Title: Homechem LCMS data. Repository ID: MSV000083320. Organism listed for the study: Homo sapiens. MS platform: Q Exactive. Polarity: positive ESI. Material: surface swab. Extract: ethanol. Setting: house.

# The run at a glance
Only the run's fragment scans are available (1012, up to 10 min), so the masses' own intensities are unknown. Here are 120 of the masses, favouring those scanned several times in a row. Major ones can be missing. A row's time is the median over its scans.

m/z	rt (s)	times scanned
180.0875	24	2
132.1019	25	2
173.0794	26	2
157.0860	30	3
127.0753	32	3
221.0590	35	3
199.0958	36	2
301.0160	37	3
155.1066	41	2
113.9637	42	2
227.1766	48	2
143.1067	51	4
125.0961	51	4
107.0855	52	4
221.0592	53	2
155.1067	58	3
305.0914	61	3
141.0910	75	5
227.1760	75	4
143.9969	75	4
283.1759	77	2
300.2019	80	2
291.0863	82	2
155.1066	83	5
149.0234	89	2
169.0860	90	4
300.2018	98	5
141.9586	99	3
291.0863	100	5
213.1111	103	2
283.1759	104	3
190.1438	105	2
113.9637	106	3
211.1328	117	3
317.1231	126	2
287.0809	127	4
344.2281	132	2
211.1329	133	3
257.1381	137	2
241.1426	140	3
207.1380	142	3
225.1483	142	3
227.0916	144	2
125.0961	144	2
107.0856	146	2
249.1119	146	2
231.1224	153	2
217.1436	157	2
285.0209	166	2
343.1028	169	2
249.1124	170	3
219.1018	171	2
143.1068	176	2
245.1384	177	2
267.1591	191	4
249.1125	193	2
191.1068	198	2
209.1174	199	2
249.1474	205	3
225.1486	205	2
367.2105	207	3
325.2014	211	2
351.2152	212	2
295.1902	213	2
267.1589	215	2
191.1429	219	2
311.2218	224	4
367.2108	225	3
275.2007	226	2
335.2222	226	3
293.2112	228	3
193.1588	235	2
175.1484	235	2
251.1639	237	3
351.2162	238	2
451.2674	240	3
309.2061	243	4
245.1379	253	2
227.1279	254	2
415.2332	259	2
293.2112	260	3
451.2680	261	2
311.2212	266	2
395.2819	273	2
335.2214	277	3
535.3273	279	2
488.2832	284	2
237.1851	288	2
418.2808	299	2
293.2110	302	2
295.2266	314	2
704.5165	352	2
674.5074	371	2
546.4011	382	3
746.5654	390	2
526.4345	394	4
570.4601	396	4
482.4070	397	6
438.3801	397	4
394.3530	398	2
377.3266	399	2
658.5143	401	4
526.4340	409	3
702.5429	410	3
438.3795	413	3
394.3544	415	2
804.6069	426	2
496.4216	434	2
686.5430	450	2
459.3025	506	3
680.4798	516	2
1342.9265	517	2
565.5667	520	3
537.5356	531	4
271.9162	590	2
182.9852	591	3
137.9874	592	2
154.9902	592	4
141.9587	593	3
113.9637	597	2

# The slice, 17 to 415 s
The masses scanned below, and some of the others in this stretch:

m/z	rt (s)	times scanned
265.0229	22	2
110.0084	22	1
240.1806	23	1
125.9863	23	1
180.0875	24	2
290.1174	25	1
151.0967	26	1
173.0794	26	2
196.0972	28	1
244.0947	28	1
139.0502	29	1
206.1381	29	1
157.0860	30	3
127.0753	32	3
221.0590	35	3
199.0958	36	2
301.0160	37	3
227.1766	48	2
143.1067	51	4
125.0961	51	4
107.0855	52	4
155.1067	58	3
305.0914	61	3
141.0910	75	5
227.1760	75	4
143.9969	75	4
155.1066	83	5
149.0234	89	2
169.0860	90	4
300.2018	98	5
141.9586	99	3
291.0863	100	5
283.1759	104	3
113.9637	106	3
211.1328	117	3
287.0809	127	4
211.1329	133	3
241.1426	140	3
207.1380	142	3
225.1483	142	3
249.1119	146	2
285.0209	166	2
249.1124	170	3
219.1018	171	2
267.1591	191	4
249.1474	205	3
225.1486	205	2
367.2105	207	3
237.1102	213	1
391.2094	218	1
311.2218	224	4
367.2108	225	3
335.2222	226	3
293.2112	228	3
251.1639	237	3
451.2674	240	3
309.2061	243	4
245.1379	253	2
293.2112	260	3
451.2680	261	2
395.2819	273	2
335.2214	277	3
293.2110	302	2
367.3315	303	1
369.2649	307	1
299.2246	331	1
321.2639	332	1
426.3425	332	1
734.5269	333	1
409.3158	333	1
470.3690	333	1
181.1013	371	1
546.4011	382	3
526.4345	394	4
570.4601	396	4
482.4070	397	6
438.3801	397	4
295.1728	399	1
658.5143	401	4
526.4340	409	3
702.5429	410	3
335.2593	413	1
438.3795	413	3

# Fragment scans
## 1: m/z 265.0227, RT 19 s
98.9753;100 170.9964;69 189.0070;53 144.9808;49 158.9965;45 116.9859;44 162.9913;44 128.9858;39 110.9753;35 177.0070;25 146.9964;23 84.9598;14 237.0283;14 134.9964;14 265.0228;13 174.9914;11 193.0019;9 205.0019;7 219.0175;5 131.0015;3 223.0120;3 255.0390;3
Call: Probably not a sample metabolite as such: calcium adduct ion, CaC7H13O8+.

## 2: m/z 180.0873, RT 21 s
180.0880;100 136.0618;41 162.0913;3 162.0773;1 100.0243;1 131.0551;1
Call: Best ion formula, uncertain: C7H10N5O+.
Chance of each structure for C7H9N5O [M+H]+:
  29% 2-(6-aminopurin-9-yl)ethanol, Nc1ncnc2c1ncn2CCO
  11% 2-(6-imino-7H-purin-1-yl)ethanol, N=c1c2[nH]cnc2ncn1CCO
  60% none of these
Fragment ions:
  136.0618 = C5H6N5+ (C2H4O lost)
  180.0880 = precursor

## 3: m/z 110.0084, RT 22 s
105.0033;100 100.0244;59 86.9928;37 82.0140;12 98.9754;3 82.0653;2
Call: Probably not a sample metabolite as such: magnesium adduct ion, MgC3H4NO2+.

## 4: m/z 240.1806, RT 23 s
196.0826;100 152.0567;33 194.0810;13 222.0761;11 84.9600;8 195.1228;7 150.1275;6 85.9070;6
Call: The ion is C10H26NO5+. This scan alone may not settle the call.

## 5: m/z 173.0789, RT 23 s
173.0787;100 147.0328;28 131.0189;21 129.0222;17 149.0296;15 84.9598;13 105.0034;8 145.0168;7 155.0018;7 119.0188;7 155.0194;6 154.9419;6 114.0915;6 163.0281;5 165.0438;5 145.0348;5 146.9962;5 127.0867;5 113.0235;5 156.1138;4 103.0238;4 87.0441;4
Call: By mass alone: 127.0867 C6H11N2O+, 113.0235 C5H5O3+, 87.0441 C4H7O2+. No formula scored well. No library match.

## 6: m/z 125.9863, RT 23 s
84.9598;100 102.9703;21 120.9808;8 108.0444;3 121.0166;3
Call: Probably not a sample metabolite as such: calcium adduct ion, CaC3H4NO2+.

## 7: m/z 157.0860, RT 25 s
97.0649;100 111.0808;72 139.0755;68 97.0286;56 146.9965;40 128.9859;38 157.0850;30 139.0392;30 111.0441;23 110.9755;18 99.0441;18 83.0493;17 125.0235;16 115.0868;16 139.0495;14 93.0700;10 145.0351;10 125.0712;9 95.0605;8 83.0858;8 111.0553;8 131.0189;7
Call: Ion C8H13O3+, likely [M+H]+ of C8H12O3; structure open.
Fragment ions:
  83.0493 = C5H7O+ (C3H6O2 lost)
  83.0858 = C6H11+ (C2H2O3 lost)
  93.0700 = C7H9+ (CH2O2 + H2O lost)
  97.0286 = C5H5O2+ (C3H8O lost)
  97.0649 = C6H9O+ (C2H4O2 lost)
  99.0441 = C5H7O2+ (C3H6O lost)
  111.0441 = C6H7O2+ (C2H6O lost)
  111.0808 = C7H11O+ (CH2O2 lost)
  139.0755 = C8H11O2+ (H2O lost)
  157.0850 = precursor

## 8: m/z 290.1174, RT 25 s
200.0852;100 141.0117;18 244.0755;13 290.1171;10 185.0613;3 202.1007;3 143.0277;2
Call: Losses from the precursor: C2H6O to 244.0755. Ranked ion formulas (unconfirmed): C11H20N3O4S+ 0.78. If right, neutral C11H19N3O4S, [M+H]+. Assuming C11H20N3O4S+: assigned ions: 244.0755 C9H14N3O3S+, 200.0852 C8H14N3OS+, 141.0117 C5H5N2OS+. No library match.

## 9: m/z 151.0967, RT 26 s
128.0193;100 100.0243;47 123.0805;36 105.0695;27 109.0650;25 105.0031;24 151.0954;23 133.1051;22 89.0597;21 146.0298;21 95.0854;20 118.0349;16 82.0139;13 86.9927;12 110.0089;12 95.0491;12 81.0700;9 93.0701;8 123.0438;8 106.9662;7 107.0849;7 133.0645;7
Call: Best ion formula, uncertain: C6H15O4+. Some main peaks are unassigned, so the spectrum may be mixed.

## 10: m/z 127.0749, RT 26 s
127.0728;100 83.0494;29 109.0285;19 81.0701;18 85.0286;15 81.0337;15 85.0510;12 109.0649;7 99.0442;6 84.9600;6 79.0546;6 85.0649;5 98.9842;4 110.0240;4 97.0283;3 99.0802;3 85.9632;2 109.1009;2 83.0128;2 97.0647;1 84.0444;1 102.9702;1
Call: Losses from the precursor: H2O to 109.0649, C3H6 to 85.0286, CH2O2 to 81.0701, C2H6O to 81.0337. By mass alone: 109.0649 C7H9O+, 99.0802 C6H11O+, 99.0442 C5H7O2+, 97.0283 C5H5O2+, 85.0649 C5H9O+, 85.0286 C4H5O2+, 83.0494 C5H7O+, 83.0128 C4H3O2+, 81.0701 C6H9+, 81.0337 C5H5O+, 79.0546 C6H7+. No formula scored well. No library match.

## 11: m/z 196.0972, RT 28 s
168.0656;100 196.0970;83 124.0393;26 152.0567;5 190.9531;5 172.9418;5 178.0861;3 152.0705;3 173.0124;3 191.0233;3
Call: Ion C10H14NO3+, likely [M]+ of C10H14NO3; structure open.
Chance of each structure for C10H14NO3 [M]+:
  17% CCOC(=O)c1ccc[n+](CCO)c1 (in silico)
  4% CCOC(=O)c1cc[n+](CCO)cc1 (in silico)
  79% none of these
Fragment ions:
  124.0393 = C6H6NO2+ (C4H8O lost)
  168.0656 = C8H10NO3+ (C2H4 lost)
  196.0970 = precursor

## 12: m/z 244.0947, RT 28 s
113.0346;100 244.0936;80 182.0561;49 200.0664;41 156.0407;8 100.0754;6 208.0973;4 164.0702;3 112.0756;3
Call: The ion is C12H15NNaO3+. Another ion of the same compound would help confirm this.

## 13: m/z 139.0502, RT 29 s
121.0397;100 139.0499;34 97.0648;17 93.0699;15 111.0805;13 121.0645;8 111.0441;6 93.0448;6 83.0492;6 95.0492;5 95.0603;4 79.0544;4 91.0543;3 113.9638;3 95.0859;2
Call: Tentatively Urocanic acid, O=C(O)C=Cc1cnc[nH]1 (C6H6N2O2, [M+H]+).
Chance of each structure for C6H6N2O2 [M+H]+:
  65% Urocanic acid, O=C(O)C=Cc1cnc[nH]1
  35% none of these
Fragment ions:
  83.0492 = C5H7O+ (CN2O lost)
  93.0448 = C5H5N2+ (CH2O2 lost)
  121.0397 = C6H5N2O+ (H2O lost)
  139.0499 = precursor

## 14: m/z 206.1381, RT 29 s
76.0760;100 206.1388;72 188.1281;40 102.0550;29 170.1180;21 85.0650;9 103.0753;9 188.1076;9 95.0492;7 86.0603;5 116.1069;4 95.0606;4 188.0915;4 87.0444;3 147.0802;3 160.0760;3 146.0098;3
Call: Dexpanthenol, C9H19NO4, [M+H]+, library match (level 2). SMILES OC(C(=O)NCCCO)C(C)(C)CO. (Lipids and lipid-like molecules > Fatty Acyls).
Fragment ions:
  76.0760 = C3H10NO+
  85.0650 = C5H9O+
  86.0603 = C4H8NO+
  95.0492 = C6H7O+
  102.0550 = C4H8NO2+ from *C(=O)NCCCO
  103.0753 = C5H11O2+ from *C(O)C(C)(C)CO
  170.1180 = C9H16NO2+ (2 H2O lost)
  188.1281 = C9H18NO3+ (H2O lost)
  206.1388 = precursor

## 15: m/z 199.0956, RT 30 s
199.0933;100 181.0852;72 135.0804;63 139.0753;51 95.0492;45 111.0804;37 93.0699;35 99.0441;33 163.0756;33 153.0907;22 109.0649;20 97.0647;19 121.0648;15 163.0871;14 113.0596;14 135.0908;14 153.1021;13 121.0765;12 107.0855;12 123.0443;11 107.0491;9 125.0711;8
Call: Losses from the precursor: H2O to 181.0852, CH2O2 to 153.0907, C2H4O2 to 139.0753, CH2O2 + H2O to 135.0804. By mass alone: 153.1021 C8H13N2O+, 135.0804 C9H11O+, 125.0711 C6H9N2O+, 123.0443 C7H7O2+, 121.0765 C7H9N2+, 121.0648 C8H9O+, 113.0596 C6H9O2+, 111.0804 C7H11O+, 109.0649 C7H9O+, 107.0855 C8H11+, 107.0491 C7H7O+, 99.0441 C5H7O2+, 97.0647 C6H9O+, 95.0492 C6H7O+, 93.0699 C7H9+. No formula scored well. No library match.

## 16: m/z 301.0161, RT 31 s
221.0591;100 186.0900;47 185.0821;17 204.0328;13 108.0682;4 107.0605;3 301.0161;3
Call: Losses from the precursor: SO3 to 221.0591. Ranked ion formulas (unconfirmed): C10H10ClN4O3S+ 0.39. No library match.

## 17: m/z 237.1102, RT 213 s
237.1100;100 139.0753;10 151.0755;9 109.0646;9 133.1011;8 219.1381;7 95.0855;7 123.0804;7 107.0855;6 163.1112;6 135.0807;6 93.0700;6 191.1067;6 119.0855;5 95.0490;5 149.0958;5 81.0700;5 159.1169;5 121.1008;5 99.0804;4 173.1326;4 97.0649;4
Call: The ion is C11H18NaO4+. Another ion of the same compound would help confirm this.
Fragment ions:
  81.0700 = C6H9+
  93.0700 = C7H9+
  95.0490 = C6H7O+
  95.0855 = C7H11+
  97.0649 = C6H9O+
  99.0804 = C6H11O+
  107.0855 = C8H11+
  109.0646 = C7H9O+
  119.0855 = C9H11+
  121.1008 = C9H13+
  123.0804 = C8H11O+
  133.1011 = C10H13+
  135.0807 = C9H11O+
  139.0753 = C8H11O2+ (C3H7NaO2 lost)
  149.0958 = C10H13O+
  151.0755 = C9H11O2+
  163.1112 = C11H15O+
  237.1100 = precursor

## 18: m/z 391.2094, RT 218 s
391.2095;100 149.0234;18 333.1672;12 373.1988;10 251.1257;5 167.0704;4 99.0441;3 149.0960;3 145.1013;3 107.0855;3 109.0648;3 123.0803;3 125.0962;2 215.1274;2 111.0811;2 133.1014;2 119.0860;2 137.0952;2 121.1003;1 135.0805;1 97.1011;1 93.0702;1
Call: Ion C20H32NaO6+, likely [M+Na]+ of C20H32O6; structure open.
Chance of each structure for C20H32O6 [M+Na]+:
  7% Platenolide A, CCC1CC(C)C(=O)C=CC=CCC(C)OC(=O)CC(O)C(OC)C1O
  4% Picronolide, CCC1OC(=O)C(C)C(=O)C(C)C(O)C(C)CC(C)C(=O)C=CC1(C)O
  89% none of these
Fragment ions:
  93.0702 = C7H9+
  97.1011 = C7H13+
  99.0441 = C5H7O2+
  107.0855 = C8H11+
  109.0648 = C7H9O+
  111.0811 = C7H11O+
  119.0860 = C9H11+
  121.1003 = C9H13+
  123.0803 = C8H11O+
  125.0962 = C8H13O+
  133.1014 = C10H13+
  135.0805 = C9H11O+
  137.0952 = C9H13O+
  145.1013 = C11H13+
  149.0234 = C8H5O3+
  149.0960 = C10H13O+
  167.0704 = C9H11O3+
  215.1274 = C11H19O4+
  251.1257 = C12H20NaO4+
  333.1672 = C17H26NaO5+ (C3H6O lost)
  373.1988 = C20H30NaO5+ (H2O lost)
  391.2095 = precursor

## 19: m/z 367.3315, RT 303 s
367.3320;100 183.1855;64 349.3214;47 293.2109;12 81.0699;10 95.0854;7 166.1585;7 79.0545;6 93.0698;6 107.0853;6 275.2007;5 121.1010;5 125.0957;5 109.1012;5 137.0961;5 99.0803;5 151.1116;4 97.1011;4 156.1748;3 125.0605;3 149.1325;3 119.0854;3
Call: Best ion formula, uncertain: C22H43N2O2+.
Fragment ions:
  79.0545 = C6H7+
  81.0699 = C6H9+
  93.0698 = C7H9+
  95.0854 = C7H11+
  97.1011 = C7H13+
  99.0803 = C6H11O+
  107.0853 = C8H11+
  109.1012 = C8H13+
  119.0854 = C9H11+
  121.1010 = C9H13+
  125.0605 = C7H9O2+
  125.0957 = C8H13O+
  137.0961 = C9H13O+
  149.1325 = C11H17+
  151.1116 = C10H15O+
  156.1748 = C10H22N+
  166.1585 = C11H20N+
  183.1855 = C11H23N2+
  349.3214 = C22H41N2O+ (H2O lost)
  367.3320 = precursor

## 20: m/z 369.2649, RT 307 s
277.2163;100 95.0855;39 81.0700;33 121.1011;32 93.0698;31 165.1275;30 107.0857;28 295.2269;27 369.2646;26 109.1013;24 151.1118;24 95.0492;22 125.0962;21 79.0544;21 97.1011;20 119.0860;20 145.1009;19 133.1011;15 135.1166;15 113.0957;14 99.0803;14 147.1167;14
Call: Best ion formula, uncertain: C21H37O5+.
Fragment ions:
  79.0544 = C6H7+
  81.0700 = C6H9+
  93.0698 = C7H9+
  95.0492 = C6H7O+
  95.0855 = C7H11+
  97.1011 = C7H13+
  99.0803 = C6H11O+
  107.0857 = C8H11+
  109.1013 = C8H13+
  113.0957 = C7H13O+
  119.0860 = C9H11+
  121.1011 = C9H13+
  125.0962 = C8H13O+
  133.1011 = C10H13+
  135.1166 = C10H15+
  145.1009 = C11H13+
  147.1167 = C11H15+
  151.1118 = C10H15O+
  165.1275 = C11H17O+
  277.2163 = C18H29O2+ (C3H8O3 lost)
  295.2269 = C18H31O3+ (C3H6O2 lost)
  369.2646 = precursor

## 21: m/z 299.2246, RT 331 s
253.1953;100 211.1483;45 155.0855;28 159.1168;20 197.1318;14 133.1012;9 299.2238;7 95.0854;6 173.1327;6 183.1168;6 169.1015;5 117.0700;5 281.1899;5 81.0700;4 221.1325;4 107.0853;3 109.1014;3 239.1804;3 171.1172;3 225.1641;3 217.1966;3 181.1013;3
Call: By mass alone: 95.0854 C7H11+. No formula scored well. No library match.

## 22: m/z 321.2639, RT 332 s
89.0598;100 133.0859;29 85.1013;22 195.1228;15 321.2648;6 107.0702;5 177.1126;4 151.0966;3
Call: The ion is C17H37O5+. Likely class: Organooxygen compounds.
Fragment ions:
  85.1013 = C6H13+
  107.0702 = C4H11O3+
  195.1228 = C8H19O5+
  321.2648 = precursor

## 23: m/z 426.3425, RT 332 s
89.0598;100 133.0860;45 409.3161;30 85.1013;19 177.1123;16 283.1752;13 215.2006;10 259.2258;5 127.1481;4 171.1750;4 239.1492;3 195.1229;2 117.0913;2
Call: Tentatively CCCCCCCCCOCCOCCOCCOCCOCCOCCO (C21H44O7, [M+NH4]+).
Chance of each structure for C21H44O7 [M+NH4]+:
  66% CCCCCCCCCOCCOCCOCCOCCOCCOCCO
  34% none of these
Fragment ions:
  85.1013 = C6H13+
  89.0598 = C4H9O2+
  133.0860 = C6H13O3+
  177.1123 = C8H17O4+
  215.2006 = C13H27O2+
  283.1752 = C12H27O7+
  409.3161 = C21H45O7+ (NH3 lost)

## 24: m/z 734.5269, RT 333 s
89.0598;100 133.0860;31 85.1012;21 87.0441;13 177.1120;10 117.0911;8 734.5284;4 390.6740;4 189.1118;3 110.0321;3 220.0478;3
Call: Ion C35H76NO14+, likely [M+NH4]+ of C35H72O14; structure open. Likely class: Organooxygen compounds.
Chance of each structure for C35H72O14 [M+NH4]+:
  48% CCCCCCCCCOCCOCCOCCOCCOCCOCCOCCOCCOCCOCCOCCOCCOCCO
  52% none of these
Fragment ions:
  85.1012 = C6H13+
  87.0441 = C4H7O2+
  89.0598 = C4H9O2+
  117.0911 = C6H13O2+
  133.0860 = C6H13O3+
  177.1120 = C8H17O4+
  734.5284 = precursor

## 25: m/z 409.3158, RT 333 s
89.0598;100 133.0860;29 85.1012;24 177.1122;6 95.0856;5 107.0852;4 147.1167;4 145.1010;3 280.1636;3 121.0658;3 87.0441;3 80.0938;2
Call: Comes out with scan 23, and together they fit one molecule, C21H44O7, as [M+NH4]+ there and [M+H]+ here. That would make the ion C21H45O7+.
Chance of each structure for C21H44O7 [M+H]+:
  49% CCCCCCCCCOCCOCCOCCOCCOCCOCCO
  51% none of these
Fragment ions:
  85.1012 = C6H13+
  89.0598 = C4H9O2+
  95.0856 = C7H11+
  107.0852 = C8H11+
  133.0860 = C6H13O3+
  177.1122 = C8H17O4+

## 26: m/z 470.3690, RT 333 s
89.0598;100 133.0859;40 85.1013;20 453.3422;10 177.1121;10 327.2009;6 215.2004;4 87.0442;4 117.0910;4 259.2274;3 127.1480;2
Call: Tentatively CCCCCCCCCOCCOCCOCCOCCOCCOCCOCCO (C23H48O8, [M+NH4]+).
Chance of each structure for C23H48O8 [M+NH4]+:
  62% CCCCCCCCCOCCOCCOCCOCCOCCOCCOCCO
  38% none of these
Fragment ions:
  85.1013 = C6H13+
  89.0598 = C4H9O2+
  133.0859 = C6H13O3+
  177.1121 = C8H17O4+
  327.2009 = C14H31O8+
  453.3422 = C23H49O8+ (NH3 lost)

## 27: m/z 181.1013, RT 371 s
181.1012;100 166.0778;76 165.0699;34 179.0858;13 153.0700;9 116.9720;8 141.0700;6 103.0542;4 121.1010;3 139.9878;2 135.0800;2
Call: The ion is C14H13+.
Fragment ions:
  103.0542 = C8H7+ (C6H6 lost)
  141.0700 = C11H9+ (C3H4 lost)
  153.0700 = C12H9+ (C2H4 lost)
  165.0699 = C13H9+ (CH4 lost)
  166.0778 = C13H10+•
  181.1012 = precursor

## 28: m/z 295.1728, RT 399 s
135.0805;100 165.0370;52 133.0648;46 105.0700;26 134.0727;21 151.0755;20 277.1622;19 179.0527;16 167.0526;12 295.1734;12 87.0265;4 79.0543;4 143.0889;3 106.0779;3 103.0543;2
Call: Best ion formula, uncertain: C17H27O2S+.
Fragment ions:
  105.0700 = C8H9+
  133.0648 = C9H9O+
  134.0727 = C9H10O+•
  135.0805 = C9H11O+
  151.0755 = C9H11O2+
  165.0370 = C9H9OS+
  167.0526 = C9H11OS+
  179.0527 = C10H11OS+
  277.1622 = C17H25OS+ (H2O lost)
  295.1734 = precursor

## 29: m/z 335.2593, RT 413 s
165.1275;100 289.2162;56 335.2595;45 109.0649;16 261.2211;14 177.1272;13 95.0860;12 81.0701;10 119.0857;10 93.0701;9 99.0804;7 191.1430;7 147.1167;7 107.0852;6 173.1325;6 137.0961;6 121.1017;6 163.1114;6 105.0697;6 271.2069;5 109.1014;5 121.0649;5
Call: The ion is C21H35O3+.
Fragment ions:
  81.0701 = C6H9+
  93.0701 = C7H9+
  95.0860 = C7H11+
  99.0804 = C6H11O+
  105.0697 = C8H9+
  107.0852 = C8H11+
  109.0649 = C7H9O+
  109.1014 = C8H13+
  119.0857 = C9H11+
  121.0649 = C8H9O+
  121.1017 = C9H13+
  137.0961 = C9H13O+
  147.1167 = C11H15+
  163.1114 = C11H15O+
  165.1275 = C11H17O+
  173.1325 = C13H17+
  177.1272 = C12H17O+
  191.1430 = C13H19O+
  261.2211 = C18H29O+ (C3H6O2 lost)
  271.2069 = C19H27O+
  289.2162 = C19H29O2+ (C2H6O lost)
  335.2595 = precursor

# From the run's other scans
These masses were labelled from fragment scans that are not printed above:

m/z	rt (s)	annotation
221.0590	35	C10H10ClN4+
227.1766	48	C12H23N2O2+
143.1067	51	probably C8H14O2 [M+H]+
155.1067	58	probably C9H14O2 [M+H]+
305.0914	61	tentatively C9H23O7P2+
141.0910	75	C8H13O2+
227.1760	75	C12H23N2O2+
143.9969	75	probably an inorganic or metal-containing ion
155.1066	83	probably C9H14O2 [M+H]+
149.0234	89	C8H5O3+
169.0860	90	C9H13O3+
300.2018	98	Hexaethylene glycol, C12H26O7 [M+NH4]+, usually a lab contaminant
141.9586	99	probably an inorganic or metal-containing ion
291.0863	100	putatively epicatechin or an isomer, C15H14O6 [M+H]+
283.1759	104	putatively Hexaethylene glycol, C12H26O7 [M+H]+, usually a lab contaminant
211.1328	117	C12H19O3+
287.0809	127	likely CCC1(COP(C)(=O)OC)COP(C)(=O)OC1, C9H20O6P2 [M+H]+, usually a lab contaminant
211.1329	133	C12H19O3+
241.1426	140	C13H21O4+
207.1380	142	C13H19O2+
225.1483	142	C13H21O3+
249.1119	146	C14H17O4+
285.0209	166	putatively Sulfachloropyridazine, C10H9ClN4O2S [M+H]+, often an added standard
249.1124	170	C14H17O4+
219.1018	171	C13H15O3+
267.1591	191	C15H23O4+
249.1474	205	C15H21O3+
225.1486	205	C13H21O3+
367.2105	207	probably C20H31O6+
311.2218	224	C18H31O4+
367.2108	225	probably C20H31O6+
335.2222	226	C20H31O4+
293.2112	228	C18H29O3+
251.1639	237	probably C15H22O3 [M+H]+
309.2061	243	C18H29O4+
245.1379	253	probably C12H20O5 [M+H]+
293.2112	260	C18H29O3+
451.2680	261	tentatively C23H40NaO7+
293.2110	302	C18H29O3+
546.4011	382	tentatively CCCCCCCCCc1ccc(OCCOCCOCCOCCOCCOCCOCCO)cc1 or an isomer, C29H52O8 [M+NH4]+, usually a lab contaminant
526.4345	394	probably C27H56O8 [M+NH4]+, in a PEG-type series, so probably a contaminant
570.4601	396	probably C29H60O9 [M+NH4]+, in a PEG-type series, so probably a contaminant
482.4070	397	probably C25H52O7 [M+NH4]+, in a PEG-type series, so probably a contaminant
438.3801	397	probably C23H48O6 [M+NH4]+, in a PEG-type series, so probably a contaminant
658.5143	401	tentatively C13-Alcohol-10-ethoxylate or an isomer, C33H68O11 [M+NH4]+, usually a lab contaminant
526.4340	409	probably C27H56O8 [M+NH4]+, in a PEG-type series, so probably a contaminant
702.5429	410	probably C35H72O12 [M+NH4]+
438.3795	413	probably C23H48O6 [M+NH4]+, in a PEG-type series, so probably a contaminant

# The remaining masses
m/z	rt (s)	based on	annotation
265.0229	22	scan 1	probably a calcium adduct ion
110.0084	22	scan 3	probably a magnesium adduct ion
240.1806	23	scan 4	probably C10H26NO5+
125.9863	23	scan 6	probably a calcium adduct ion
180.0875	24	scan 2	tentatively C7H10N5O+
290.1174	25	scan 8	not assigned
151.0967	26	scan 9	tentatively C6H15O4+ (the spectrum may be mixed)
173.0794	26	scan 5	not assigned
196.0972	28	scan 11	probably C10H14NO3 [M]+
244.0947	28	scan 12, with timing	probably C12H15NNaO3+, though it may just be [M+K]+ of the molecule that gives 206.1381 (putatively Dexpanthenol)
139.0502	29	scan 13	tentatively Urocanic acid, C6H6N2O2 [M+H]+
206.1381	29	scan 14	putatively Dexpanthenol, C9H19NO4 [M+H]+
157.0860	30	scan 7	probably C8H12O3 [M+H]+
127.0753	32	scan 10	not assigned
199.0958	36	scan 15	not assigned
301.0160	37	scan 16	not assigned
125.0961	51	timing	probably [M+H-H2O]+ of the molecule that gives 143.1067 (C8H14O2)
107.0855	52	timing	probably [M+H-2H2O]+ of the molecule that gives 143.1067 (C8H14O2)
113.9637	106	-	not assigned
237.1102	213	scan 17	probably C11H18NaO4+
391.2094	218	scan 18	probably C20H32O6 [M+Na]+
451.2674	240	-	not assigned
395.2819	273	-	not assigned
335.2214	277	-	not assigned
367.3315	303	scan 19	tentatively C22H43N2O2+
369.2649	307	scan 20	tentatively C21H37O5+
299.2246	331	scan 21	not assigned
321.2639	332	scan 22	C17H37O5+
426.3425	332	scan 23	tentatively CCCCCCCCCOCCOCCOCCOCCOCCOCCO, C21H44O7 [M+NH4]+, usually a lab contaminant
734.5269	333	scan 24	probably C35H72O14 [M+NH4]+
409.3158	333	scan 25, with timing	probably [M+H]+ of the molecule that gives 426.3425 (tentatively CCCCCCCCCOCCOCCOCCOCCOCCOCCO), usually a lab contaminant
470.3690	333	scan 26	tentatively CCCCCCCCCOCCOCCOCCOCCOCCOCCOCCO, C23H48O8 [M+NH4]+, usually a lab contaminant
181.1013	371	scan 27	C14H13+
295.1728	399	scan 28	tentatively C17H27O2S+
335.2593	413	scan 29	C21H35O3+

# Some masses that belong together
- At 51 s, 3 masses probably come from one molecule, C8H14O2: 143.1067 [M+H]+, 125.0961 [M+H-H2O]+ and 107.0855 [M+H-2H2O]+.
- At 332 s, 2 masses probably come from one molecule, tentatively CCCCCCCCCOCCOCCOCCOCCOCCOCCO (C21H44O7), usually a lab contaminant: 426.3425 [M+NH4]+ and 409.3158 [M+H]+.